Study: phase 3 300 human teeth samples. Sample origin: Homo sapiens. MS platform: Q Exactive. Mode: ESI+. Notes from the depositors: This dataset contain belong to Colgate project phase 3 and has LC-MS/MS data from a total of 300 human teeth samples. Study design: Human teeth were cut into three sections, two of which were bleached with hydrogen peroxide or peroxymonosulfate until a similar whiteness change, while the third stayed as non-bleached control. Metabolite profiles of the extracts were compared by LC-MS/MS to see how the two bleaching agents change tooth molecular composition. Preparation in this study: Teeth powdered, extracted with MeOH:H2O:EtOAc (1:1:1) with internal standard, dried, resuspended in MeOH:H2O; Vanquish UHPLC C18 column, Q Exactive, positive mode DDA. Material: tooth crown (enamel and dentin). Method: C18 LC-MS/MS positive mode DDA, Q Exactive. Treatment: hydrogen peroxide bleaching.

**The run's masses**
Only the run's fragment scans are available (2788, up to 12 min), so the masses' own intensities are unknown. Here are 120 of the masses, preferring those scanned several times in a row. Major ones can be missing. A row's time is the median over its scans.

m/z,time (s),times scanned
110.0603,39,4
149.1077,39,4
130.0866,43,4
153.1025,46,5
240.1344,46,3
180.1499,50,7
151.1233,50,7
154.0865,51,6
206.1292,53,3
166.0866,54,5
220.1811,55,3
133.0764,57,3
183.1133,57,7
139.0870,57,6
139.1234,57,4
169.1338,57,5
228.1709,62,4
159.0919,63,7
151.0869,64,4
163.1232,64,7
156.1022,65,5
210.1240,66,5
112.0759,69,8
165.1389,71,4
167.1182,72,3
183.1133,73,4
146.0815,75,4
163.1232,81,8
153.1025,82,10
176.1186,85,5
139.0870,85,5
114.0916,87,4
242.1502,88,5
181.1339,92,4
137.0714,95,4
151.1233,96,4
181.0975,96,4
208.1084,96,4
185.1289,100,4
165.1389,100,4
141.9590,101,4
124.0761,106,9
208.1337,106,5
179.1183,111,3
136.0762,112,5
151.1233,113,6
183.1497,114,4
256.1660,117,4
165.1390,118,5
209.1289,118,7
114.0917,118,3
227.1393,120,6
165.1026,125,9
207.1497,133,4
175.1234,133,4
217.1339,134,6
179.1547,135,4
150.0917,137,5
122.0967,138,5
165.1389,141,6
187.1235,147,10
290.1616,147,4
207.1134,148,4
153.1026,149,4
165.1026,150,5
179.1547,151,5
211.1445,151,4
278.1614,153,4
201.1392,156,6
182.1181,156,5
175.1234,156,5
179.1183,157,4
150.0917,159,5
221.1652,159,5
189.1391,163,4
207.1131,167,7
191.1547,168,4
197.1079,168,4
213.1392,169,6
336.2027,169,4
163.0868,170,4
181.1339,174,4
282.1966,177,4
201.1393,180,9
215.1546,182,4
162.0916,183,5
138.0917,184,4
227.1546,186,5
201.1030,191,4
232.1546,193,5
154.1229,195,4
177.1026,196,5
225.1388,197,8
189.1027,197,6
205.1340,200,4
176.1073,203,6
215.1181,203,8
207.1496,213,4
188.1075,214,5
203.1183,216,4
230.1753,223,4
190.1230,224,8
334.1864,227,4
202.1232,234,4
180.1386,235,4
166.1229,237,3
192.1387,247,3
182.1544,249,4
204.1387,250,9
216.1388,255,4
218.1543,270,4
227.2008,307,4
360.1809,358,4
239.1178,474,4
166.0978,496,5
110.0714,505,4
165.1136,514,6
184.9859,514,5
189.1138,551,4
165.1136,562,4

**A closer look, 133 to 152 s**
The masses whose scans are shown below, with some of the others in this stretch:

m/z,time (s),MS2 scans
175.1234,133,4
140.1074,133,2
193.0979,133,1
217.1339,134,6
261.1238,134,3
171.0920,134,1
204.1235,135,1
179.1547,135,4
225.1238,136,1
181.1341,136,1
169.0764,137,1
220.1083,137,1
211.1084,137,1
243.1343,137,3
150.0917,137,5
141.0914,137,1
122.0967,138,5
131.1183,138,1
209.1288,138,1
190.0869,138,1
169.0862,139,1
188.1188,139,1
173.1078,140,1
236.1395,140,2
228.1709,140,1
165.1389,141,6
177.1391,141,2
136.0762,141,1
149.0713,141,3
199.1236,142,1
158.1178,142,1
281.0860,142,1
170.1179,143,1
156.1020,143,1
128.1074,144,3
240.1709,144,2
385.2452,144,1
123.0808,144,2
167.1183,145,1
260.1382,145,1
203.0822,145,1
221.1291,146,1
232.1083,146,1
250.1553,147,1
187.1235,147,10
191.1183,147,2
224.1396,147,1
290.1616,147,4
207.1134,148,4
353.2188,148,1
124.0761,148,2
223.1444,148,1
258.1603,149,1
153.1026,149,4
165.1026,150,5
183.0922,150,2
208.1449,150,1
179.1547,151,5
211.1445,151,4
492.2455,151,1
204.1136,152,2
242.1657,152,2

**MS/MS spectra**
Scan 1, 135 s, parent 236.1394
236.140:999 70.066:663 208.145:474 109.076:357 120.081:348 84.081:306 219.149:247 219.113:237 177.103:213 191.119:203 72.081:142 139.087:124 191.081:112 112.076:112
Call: Ion formula probably C12H18N3O2+. (p = 0.84).
Peak formulas, by exact mass:
- 236.140 C12H18N3O2+ precursor
- 219.113 C12H15N2O2+ loss of NH3
- 208.145 C11H18N3O+ loss of CO
- 191.119 C11H15N2O+ loss of CH3NO
- 191.081 C10H11N2O2+ loss of C2H7N
- 177.103 C10H13N2O+ loss of C2H5NO
- 139.087 C7H11N2O+ loss of C5H7NO
- 120.081 C8H10N+ loss of C4H8N2O2
- 112.076 C6H10NO+ loss of C6H8N2O
- 109.076 C6H9N2+ loss of C6H9NO2
- 84.081 C5H10N+ loss of C7H8N2O2
- 72.081 C4H10N+ loss of C8H8N2O2
- 70.066 C4H8N+ loss of C8H10N2O2

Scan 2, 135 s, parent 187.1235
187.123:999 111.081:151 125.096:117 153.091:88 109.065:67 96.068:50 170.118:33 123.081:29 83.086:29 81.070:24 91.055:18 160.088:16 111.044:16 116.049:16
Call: By mass alone: 91.055 C7H7+, 83.086 C6H11+, 81.070 C6H9+. Formula: undetermined. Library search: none.

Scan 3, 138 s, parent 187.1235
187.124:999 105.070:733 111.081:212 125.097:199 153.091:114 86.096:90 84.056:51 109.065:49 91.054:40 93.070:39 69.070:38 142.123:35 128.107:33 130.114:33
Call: Ion formula probably C12H15N2+. (p = 0.55).
Peak formulas, by exact mass:
- 187.124 C12H15N2+ precursor
- 105.070 C8H9+ loss of C4H6N2
- 93.070 C7H9+ loss of C5H6N2
- 91.054 C7H7+ loss of C5H8N2
- 69.070 C5H9+ loss of C7H6N2

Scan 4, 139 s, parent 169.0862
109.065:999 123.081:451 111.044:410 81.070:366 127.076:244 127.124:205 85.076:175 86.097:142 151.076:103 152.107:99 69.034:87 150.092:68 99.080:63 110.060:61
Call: Level 4: C9H13O3+.
Peak formulas, by exact mass:
- 151.076 C9H11O2+ loss of H2O
- 127.076 C7H11O2+ loss of C2H2O
- 123.081 C8H11O+ loss of CH2O2
- 111.044 C6H7O2+ loss of C3H6O
- 109.065 C7H9O+ loss of C2H4O2
- 99.080 C6H11O+ loss of C3H2O2
- 81.070 C6H9+ loss of C3H4O3
- 69.034 C4H5O+ loss of C5H8O2

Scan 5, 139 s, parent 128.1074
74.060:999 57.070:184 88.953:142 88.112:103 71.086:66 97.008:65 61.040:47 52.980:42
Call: The ion is C7H14NO+. (p = 0.99).
Peak formulas, by exact mass:
- 74.060 C3H8NO+ loss of C4H6
- 71.086 C5H11+ loss of C2H3NO
- 57.070 C4H9+ loss of C3H5NO

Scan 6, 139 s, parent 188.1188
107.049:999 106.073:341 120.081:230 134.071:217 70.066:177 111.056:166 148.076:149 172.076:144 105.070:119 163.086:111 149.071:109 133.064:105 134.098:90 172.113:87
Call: By mass alone: 134.071 C7H8N3+, 120.081 C8H10N+, 105.070 C8H9+, 70.066 C4H8N+. Formula: undetermined. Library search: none.

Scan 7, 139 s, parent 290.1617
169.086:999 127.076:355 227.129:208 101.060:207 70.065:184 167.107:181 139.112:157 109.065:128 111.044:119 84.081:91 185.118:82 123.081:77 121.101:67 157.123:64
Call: By mass alone: 167.107 C10H15O2+, 157.123 C9H17O2+, 139.112 C9H15O+, 127.076 C7H11O2+, 123.081 C8H11O+, 121.101 C9H13+, 111.044 C6H7O2+, 109.065 C7H9O+, 101.060 C5H9O2+, 84.081 C5H10N+, 70.065 C4H8N+. Formula: undetermined. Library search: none.

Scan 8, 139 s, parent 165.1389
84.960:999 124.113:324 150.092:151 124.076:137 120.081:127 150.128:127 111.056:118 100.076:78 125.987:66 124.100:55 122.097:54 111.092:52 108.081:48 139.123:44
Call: Ion formula probably C10H17N2+. A better scan would help confirm this. Much of the strong signal is not assigned to this ion.

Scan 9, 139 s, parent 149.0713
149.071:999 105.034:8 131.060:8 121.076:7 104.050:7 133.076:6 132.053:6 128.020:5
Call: The ion is C8H9N2O+. (p = 0.99).
Peak formulas, by exact mass:
- 149.071 C8H9N2O+ precursor
- 131.060 C8H7N2+ loss of H2O
- 121.076 C7H9N2+ loss of CO
- 105.034 C7H5O+ loss of CH4N2
- 104.050 C7H6N+ loss of CH3NO

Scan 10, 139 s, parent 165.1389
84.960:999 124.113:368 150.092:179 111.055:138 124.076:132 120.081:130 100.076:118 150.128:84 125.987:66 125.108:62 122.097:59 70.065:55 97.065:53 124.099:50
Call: Ion formula probably C10H17N2+. A better scan would help confirm this. Much of the strong signal is not assigned to this ion.

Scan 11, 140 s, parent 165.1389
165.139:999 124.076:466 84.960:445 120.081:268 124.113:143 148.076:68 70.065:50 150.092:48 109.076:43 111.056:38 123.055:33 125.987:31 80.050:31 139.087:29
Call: Ion formula probably C10H17N2+. A better scan would help confirm this.

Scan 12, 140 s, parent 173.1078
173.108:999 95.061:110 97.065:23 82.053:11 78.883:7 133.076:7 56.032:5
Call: The ion is C11H13N2+. (p = 0.98). Likely class: Benzene and substituted derivatives.
Peak formulas, by exact mass:
- 173.108 C11H13N2+ precursor
- 133.076 C8H9N2+ loss of C3H4
- 95.061 C5H7N2+ loss of C6H6

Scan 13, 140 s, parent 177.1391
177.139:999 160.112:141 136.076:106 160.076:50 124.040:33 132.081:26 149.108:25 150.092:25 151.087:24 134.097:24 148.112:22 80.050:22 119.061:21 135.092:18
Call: C11H17N2+; most likely C11H16N2 as [M+H]+. No structure assigned. (p = 0.87).
Peak formulas, by exact mass:
- 177.139 C11H17N2+ precursor
- 160.112 C11H14N+ loss of NH3
- 149.108 C9H13N2+ loss of C2H4
- 148.112 C10H14N+ loss of CH3N
- 135.092 C8H11N2+ loss of C3H6
- 134.097 C9H12N+ loss of C2H5N
- 132.081 C9H10N+ loss of C2H7N
- 119.061 C7H7N2+ loss of C4H10
- 80.050 C5H6N+ loss of C6H11N

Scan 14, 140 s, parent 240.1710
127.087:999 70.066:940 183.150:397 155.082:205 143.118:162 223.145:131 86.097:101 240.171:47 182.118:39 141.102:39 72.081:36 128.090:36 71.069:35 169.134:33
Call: The ion is C12H22N3O2+. (p = 0.99).
Peak formulas, by exact mass:
- 240.171 C12H22N3O2+ precursor
- 223.145 C12H19N2O2+ loss of NH3
- 183.150 C10H19N2O+ loss of C2H3NO
- 155.082 C7H11N2O2+ loss of C5H11N
- 143.118 C7H15N2O+ loss of C5H7NO
- 127.087 C6H11N2O+ loss of C6H11NO
- 86.097 C5H12N+ loss of C7H10N2O2
- 70.066 C4H8N+ loss of C8H14N2O2

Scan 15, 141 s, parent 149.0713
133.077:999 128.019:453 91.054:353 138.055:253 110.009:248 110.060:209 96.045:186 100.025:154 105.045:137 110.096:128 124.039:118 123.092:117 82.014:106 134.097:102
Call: Ion formula probably C8H9N2O+.

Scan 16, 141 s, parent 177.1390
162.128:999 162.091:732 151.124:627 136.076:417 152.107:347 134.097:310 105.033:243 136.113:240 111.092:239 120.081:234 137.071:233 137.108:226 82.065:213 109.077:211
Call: Ion formula probably C11H17N2+.

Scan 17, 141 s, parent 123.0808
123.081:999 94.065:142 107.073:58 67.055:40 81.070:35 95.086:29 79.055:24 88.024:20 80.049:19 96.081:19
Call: C8H11O+; most likely C8H10O as [M+H]+. No structure assigned.

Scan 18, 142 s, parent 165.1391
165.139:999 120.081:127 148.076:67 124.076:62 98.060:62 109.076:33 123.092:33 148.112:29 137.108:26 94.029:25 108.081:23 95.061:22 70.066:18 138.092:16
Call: Ion formula probably C10H17N2+. (p = 0.87).
Peak formulas, by exact mass:
- 165.139 C10H17N2+ precursor
- 148.112 C10H14N+ loss of NH3
- 137.108 C8H13N2+ loss of C2H4
- 123.092 C7H11N2+ loss of C3H6
- 120.081 C8H10N+ loss of C2H7N
- 109.076 C6H9N2+ loss of C4H8
- 108.081 C7H10N+ loss of C3H7N
- 95.061 C5H7N2+ loss of C5H10
- 70.066 C4H8N+ loss of C6H9N

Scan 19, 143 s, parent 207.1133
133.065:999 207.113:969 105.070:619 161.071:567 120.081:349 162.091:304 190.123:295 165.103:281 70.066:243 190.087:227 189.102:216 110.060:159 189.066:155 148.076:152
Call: The ion is C11H15N2O2+. (p = 1.00).
Peak formulas, by exact mass:
- 207.113 C11H15N2O2+ precursor
- 190.087 C11H12NO2+ loss of NH3
- 189.102 C11H13N2O+ loss of H2O
- 165.103 C9H13N2O+ loss of C2H2O
- 162.091 C10H12NO+ loss of CH3NO
- 161.071 C9H9N2O+ loss of C2H6O
- 148.076 C9H10NO+ loss of C2H5NO
- 133.065 C9H9O+ loss of C2H6N2O
- 120.081 C8H10N+ loss of C3H5NO2
- 110.060 C6H8NO+ loss of C5H7NO
- 105.070 C8H9+ loss of C3H6N2O2
- 70.066 C4H8N+ loss of C7H7NO2

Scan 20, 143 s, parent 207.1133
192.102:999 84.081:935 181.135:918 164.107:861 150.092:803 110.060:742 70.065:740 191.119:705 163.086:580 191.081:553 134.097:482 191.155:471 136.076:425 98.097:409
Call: The ion is C11H15N2O2+. A better scan would help confirm this. (p = 0.98).
Peak formulas, by exact mass:
- 191.081 C10H11N2O2+ loss of CH4
- 164.107 C10H14NO+ loss of HNCO
- 163.086 C9H11N2O+ loss of C2H4O
- 150.092 C9H12NO+ loss of C2H3NO
- 136.076 C8H10NO+ loss of C3H5NO
- 134.097 C9H12N+ loss of C2H3NO2
- 110.060 C6H8NO+ loss of C5H7NO
- 98.097 C6H12N+ loss of C5H3NO2
- 84.081 C5H10N+ loss of C6H5NO2
- 70.065 C4H8N+ loss of C7H7NO2

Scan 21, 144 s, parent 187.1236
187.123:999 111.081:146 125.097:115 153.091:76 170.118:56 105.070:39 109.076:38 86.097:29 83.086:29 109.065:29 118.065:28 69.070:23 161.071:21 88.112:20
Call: Mass differences fit C6H6 to 109.076. By mass alone: 118.065 C8H8N+, 109.076 C6H9N2+, 105.070 C8H9+, 83.086 C6H11+, 69.070 C5H9+. Formula: undetermined. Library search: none.

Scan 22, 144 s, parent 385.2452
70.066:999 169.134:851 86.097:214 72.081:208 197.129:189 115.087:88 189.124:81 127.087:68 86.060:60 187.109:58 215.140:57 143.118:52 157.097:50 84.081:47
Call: C18H33N4O5+; most likely C18H32N4O5 as [M+H]+. No structure assigned. (p = 0.98).
Peak formulas, by exact mass:
- 215.140 C10H19N2O3+ loss of C8H14N2O2
- 197.129 C10H17N2O2+ loss of C8H16N2O3
- 189.124 C8H17N2O3+ loss of C10H16N2O2
- 187.109 C8H15N2O3+ loss of C10H18N2O2
- 169.134 C9H17N2O+
- 157.097 C7H13N2O2+
- 143.118 C7H15N2O+
- 127.087 C6H11N2O+
- 115.087 C5H11N2O+
- 86.097 C5H12N+
- 86.060 C4H8NO+
- 84.081 C5H10N+
- 72.081 C4H10N+
- 70.066 C4H8N+

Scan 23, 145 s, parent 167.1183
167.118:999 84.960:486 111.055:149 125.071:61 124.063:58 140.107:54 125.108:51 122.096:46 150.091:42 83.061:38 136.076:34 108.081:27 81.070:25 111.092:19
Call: Ion formula probably C9H15N2O+.

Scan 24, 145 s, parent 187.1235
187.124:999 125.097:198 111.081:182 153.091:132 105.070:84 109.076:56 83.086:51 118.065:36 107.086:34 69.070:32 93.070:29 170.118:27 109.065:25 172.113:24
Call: Ion formula probably C12H15N2+.

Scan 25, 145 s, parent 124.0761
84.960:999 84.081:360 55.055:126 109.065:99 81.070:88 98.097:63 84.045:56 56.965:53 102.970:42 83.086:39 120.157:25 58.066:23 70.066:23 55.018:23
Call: Ion formula probably C7H10NO+. A better scan would help confirm this. Much of the strong signal is not assigned to this ion.

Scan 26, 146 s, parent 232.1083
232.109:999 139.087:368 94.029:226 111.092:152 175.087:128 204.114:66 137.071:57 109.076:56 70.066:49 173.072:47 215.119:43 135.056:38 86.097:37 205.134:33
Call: The ion is C12H14N3O2+. (p = 0.99).
Peak formulas, by exact mass:
- 232.109 C12H14N3O2+ precursor
- 204.114 C11H14N3O+ loss of CO
- 175.087 C10H11N2O+ loss of C2H3NO
- 173.072 C10H9N2O+ loss of C2H5NO
- 139.087 C7H11N2O+ loss of C5H3NO
- 137.071 C7H9N2O+ loss of C5H5NO
- 135.056 C7H7N2O+ loss of C5H7NO
- 111.092 C6H11N2+ loss of C6H3NO2
- 109.076 C6H9N2+ loss of C6H5NO2
- 94.029 C5H4NO+ loss of C7H10N2O
- 70.066 C4H8N+ loss of C8H6N2O2

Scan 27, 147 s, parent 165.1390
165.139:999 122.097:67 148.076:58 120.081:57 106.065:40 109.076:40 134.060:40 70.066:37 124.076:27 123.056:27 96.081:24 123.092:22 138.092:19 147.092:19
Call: Ion formula probably C10H17N2+. (p = 0.82).
Peak formulas, by exact mass:
- 165.139 C10H17N2+ precursor
- 123.092 C7H11N2+ loss of C3H6
- 122.097 C8H12N+ loss of C2H5N
- 120.081 C8H10N+ loss of C2H7N
- 109.076 C6H9N2+ loss of C4H8
- 106.065 C7H8N+ loss of C3H9N
- 96.081 C6H10N+ loss of C4H7N
- 70.066 C4H8N+ loss of C6H9N
Structure candidates for C10H16N2 [M+H]+, most likely first:
- C1=C(C2=NCCCC2)CCCN1, p=0.11
- something else, p=0.89

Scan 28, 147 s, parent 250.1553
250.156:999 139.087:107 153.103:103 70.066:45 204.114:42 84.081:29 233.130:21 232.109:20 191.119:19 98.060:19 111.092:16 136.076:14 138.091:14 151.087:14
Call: C13H20N3O2+; most likely C13H19N3O2 as [M+H]+. No structure assigned. (p = 0.85).
Peak formulas, by exact mass:
- 250.156 C13H20N3O2+ precursor
- 233.130 C13H17N2O2+ loss of NH3
- 204.114 C11H14N3O+ loss of C2H6O
- 191.119 C11H15N2O+ loss of C2H5NO
- 153.103 C8H13N2O+ loss of C5H7NO
- 151.087 C8H11N2O+ loss of C5H9NO
- 139.087 C7H11N2O+ loss of C6H9NO
- 138.091 C8H12NO+ loss of C5H8N2O
- 136.076 C8H10NO+ loss of C5H10N2O
- 111.092 C6H11N2+ loss of C7H9NO2
- 98.060 C5H8NO+ loss of C8H12N2O
- 84.081 C5H10N+ loss of C8H10N2O2
- 70.066 C4H8N+ loss of C9H12N2O2

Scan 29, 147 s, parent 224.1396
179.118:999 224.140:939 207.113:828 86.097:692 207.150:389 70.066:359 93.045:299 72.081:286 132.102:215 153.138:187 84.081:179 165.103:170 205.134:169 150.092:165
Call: C11H18N3O2+; most likely C11H17N3O2 as [M+H]+. No structure assigned. (p = 0.79).
Peak formulas, by exact mass:
- 224.140 C11H18N3O2+ precursor
- 207.113 C11H15N2O2+ loss of NH3
- 179.118 C10H15N2O+ loss of CH3NO
- 165.103 C9H13N2O+ loss of C2H5NO
- 153.138 C9H17N2+ loss of C2HNO2
- 150.092 C9H12NO+ loss of C2H6N2O
- 132.102 C6H14NO2+ loss of C5H4N2
- 93.045 C5H5N2+ loss of C6H13NO2
- 86.097 C5H12N+ loss of C6H6N2O2
- 84.081 C5H10N+ loss of C6H8N2O2
- 72.081 C4H10N+ loss of C7H8N2O2
- 70.066 C4H8N+ loss of C7H10N2O2

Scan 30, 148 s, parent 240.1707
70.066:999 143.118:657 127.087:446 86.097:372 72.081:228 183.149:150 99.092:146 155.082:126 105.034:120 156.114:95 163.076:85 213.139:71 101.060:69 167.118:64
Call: The ion is C12H22N3O2+. (p = 0.98). Likely class: Carboxylic acids and derivatives.
Peak formulas, by exact mass:
- 167.118 C9H15N2O+ loss of C3H7NO
- 156.114 C7H14N3O+ loss of C5H8O
- 155.082 C7H11N2O2+ loss of C5H11N
- 143.118 C7H15N2O+ loss of C5H7NO
- 127.087 C6H11N2O+ loss of C6H11NO
- 105.034 C7H5O+
- 101.060 C5H9O2+ loss of C7H13N3
- 99.092 C5H11N2+ loss of C7H11NO2
- 86.097 C5H12N+ loss of C7H10N2O2
- 72.081 C4H10N+ loss of C8H12N2O2
- 70.066 C4H8N+ loss of C8H14N2O2

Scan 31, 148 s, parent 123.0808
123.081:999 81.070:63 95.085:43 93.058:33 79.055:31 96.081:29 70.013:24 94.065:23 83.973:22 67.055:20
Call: C8H11O+; most likely C8H10O as [M+H]+. No structure assigned. A better scan would help confirm this. (p = 0.92).
Peak formulas, by exact mass:
- 123.081 C8H11O+ precursor
- 95.085 C7H11+ loss of CO
- 81.070 C6H9+ loss of C2H2O
- 79.055 C6H7+ loss of C2H4O
- 67.055 C5H7+ loss of C3H4O

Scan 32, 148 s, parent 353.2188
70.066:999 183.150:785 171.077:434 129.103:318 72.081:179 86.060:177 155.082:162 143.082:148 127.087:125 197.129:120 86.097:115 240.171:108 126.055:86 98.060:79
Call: C17H29N4O4+; most likely C17H28N4O4 as [M+H]+. No structure assigned. (p = 0.98).
Peak formulas, by exact mass:
- 240.171 C12H22N3O2+ loss of C5H7NO2
- 197.129 C10H17N2O2+ loss of C7H12N2O2
- 183.150 C10H19N2O+ loss of C7H10N2O3
- 171.077 C7H11N2O3+ loss of C10H18N2O
- 155.082 C7H11N2O2+ loss of C10H18N2O2
- 143.082 C6H11N2O2+
- 129.103 C6H13N2O+
- 127.087 C6H11N2O+
- 126.055 C6H8NO2+
- 98.060 C5H8NO+
- 86.097 C5H12N+
- 86.060 C4H8NO+
- 72.081 C4H10N+
- 70.066 C4H8N+

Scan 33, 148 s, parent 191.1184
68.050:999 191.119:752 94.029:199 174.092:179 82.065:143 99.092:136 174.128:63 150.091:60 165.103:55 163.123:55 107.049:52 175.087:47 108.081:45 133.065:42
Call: The ion is C11H15N2O+. (p = 0.97).
Peak formulas, by exact mass:
- 191.119 C11H15N2O+ precursor
- 175.087 C10H11N2O+ loss of CH4
- 174.092 C11H12NO+ loss of NH3
- 165.103 C9H13N2O+ loss of C2H2
- 163.123 C10H15N2+ loss of CO
- 150.091 C9H12NO+ loss of C2H3N
- 133.065 C9H9O+ loss of C2H6N2
- 108.081 C7H10N+ loss of C4H5NO
- 107.049 C7H7O+ loss of C4H8N2
- 99.092 C5H11N2+ loss of C6H4O
- 94.029 C5H4NO+ loss of C6H11N
- 82.065 C5H8N+ loss of C6H7NO
- 68.050 C4H6N+ loss of C7H9NO

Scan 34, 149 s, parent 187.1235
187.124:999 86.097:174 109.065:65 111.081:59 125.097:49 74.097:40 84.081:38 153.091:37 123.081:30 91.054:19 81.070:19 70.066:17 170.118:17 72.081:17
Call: Ion formula probably C12H15N2+.

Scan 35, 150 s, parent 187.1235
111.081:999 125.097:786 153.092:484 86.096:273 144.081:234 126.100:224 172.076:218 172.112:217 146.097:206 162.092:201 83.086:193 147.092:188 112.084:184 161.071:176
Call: By mass alone: 147.092 C9H11N2+, 146.097 C10H12N+, 144.081 C10H10N+, 83.086 C6H11+. Formula: undetermined. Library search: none.

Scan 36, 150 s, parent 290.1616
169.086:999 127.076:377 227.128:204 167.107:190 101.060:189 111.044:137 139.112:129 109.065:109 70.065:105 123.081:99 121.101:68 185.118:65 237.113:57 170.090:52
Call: By mass alone: 167.107 C10H15O2+, 139.112 C9H15O+, 127.076 C7H11O2+, 123.081 C8H11O+, 121.101 C9H13+, 111.044 C6H7O2+, 109.065 C7H9O+, 101.060 C5H9O2+, 70.065 C4H8N+. Formula: undetermined. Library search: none.

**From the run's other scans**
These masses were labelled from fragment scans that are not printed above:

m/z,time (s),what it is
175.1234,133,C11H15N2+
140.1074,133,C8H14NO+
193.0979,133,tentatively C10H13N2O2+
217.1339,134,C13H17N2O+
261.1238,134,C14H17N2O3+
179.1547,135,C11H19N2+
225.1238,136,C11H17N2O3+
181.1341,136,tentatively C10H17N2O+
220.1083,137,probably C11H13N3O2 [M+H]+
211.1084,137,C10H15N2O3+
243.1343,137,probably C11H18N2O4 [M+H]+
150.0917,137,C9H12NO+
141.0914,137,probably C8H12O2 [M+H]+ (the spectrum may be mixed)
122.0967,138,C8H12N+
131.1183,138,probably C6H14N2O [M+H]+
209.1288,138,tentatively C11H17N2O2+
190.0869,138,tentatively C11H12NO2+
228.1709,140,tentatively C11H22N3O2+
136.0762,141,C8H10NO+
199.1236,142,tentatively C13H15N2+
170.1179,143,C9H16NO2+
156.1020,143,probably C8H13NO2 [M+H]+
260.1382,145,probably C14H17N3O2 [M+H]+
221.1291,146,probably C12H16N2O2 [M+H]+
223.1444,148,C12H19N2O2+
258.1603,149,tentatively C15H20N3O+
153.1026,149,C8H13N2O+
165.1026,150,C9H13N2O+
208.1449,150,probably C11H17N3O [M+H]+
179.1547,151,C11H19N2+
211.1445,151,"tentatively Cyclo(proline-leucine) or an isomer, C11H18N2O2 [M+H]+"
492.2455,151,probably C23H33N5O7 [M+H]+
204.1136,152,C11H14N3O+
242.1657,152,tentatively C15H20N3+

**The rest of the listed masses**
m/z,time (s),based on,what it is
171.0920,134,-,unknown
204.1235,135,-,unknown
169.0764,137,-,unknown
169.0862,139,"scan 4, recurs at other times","C9H13O3+ (perhaps background, or a peak's tail)"
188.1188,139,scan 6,unknown
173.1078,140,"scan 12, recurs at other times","C11H13N2+ (perhaps background, or a peak's tail)"
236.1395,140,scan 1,tentatively C12H18N3O2+
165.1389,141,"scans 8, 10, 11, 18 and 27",tentatively C10H17N2+ (the spectrum may be mixed)
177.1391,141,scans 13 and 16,probably C11H16N2 [M+H]+
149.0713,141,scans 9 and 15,C8H9N2O+
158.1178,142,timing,probably [M+NH4]+ of the molecule that gives 141.0914 (C8H12O2)
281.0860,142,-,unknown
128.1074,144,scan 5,C7H14NO+
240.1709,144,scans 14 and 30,C12H22N3O2+
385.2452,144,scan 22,probably C18H32N4O5 [M+H]+
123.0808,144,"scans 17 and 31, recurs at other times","probably C8H10O [M+H]+ (perhaps background, or a peak's tail)"
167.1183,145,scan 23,tentatively C9H15N2O+
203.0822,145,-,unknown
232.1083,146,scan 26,C12H14N3O2+
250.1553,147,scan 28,probably C13H19N3O2 [M+H]+
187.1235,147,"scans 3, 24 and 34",tentatively C12H15N2+
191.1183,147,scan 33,C11H15N2O+
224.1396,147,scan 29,probably C11H17N3O2 [M+H]+
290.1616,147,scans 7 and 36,unknown
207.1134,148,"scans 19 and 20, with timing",probably [M+H-NH3]+ of the molecule that gives 224.1396 (C11H17N3O2)
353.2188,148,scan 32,probably C17H28N4O4 [M+H]+
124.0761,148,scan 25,tentatively C7H10NO+ (the spectrum may be mixed)
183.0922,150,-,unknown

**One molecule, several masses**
- At 137 s, 2 masses probably come from one molecule, C8H12O2: 141.0914 [M+H]+ and 158.1178 [M+NH4]+.
- At 147 s, 2 masses probably come from one molecule, C11H17N3O2: 224.1396 [M+H]+ and 207.1134 [M+H-NH3]+.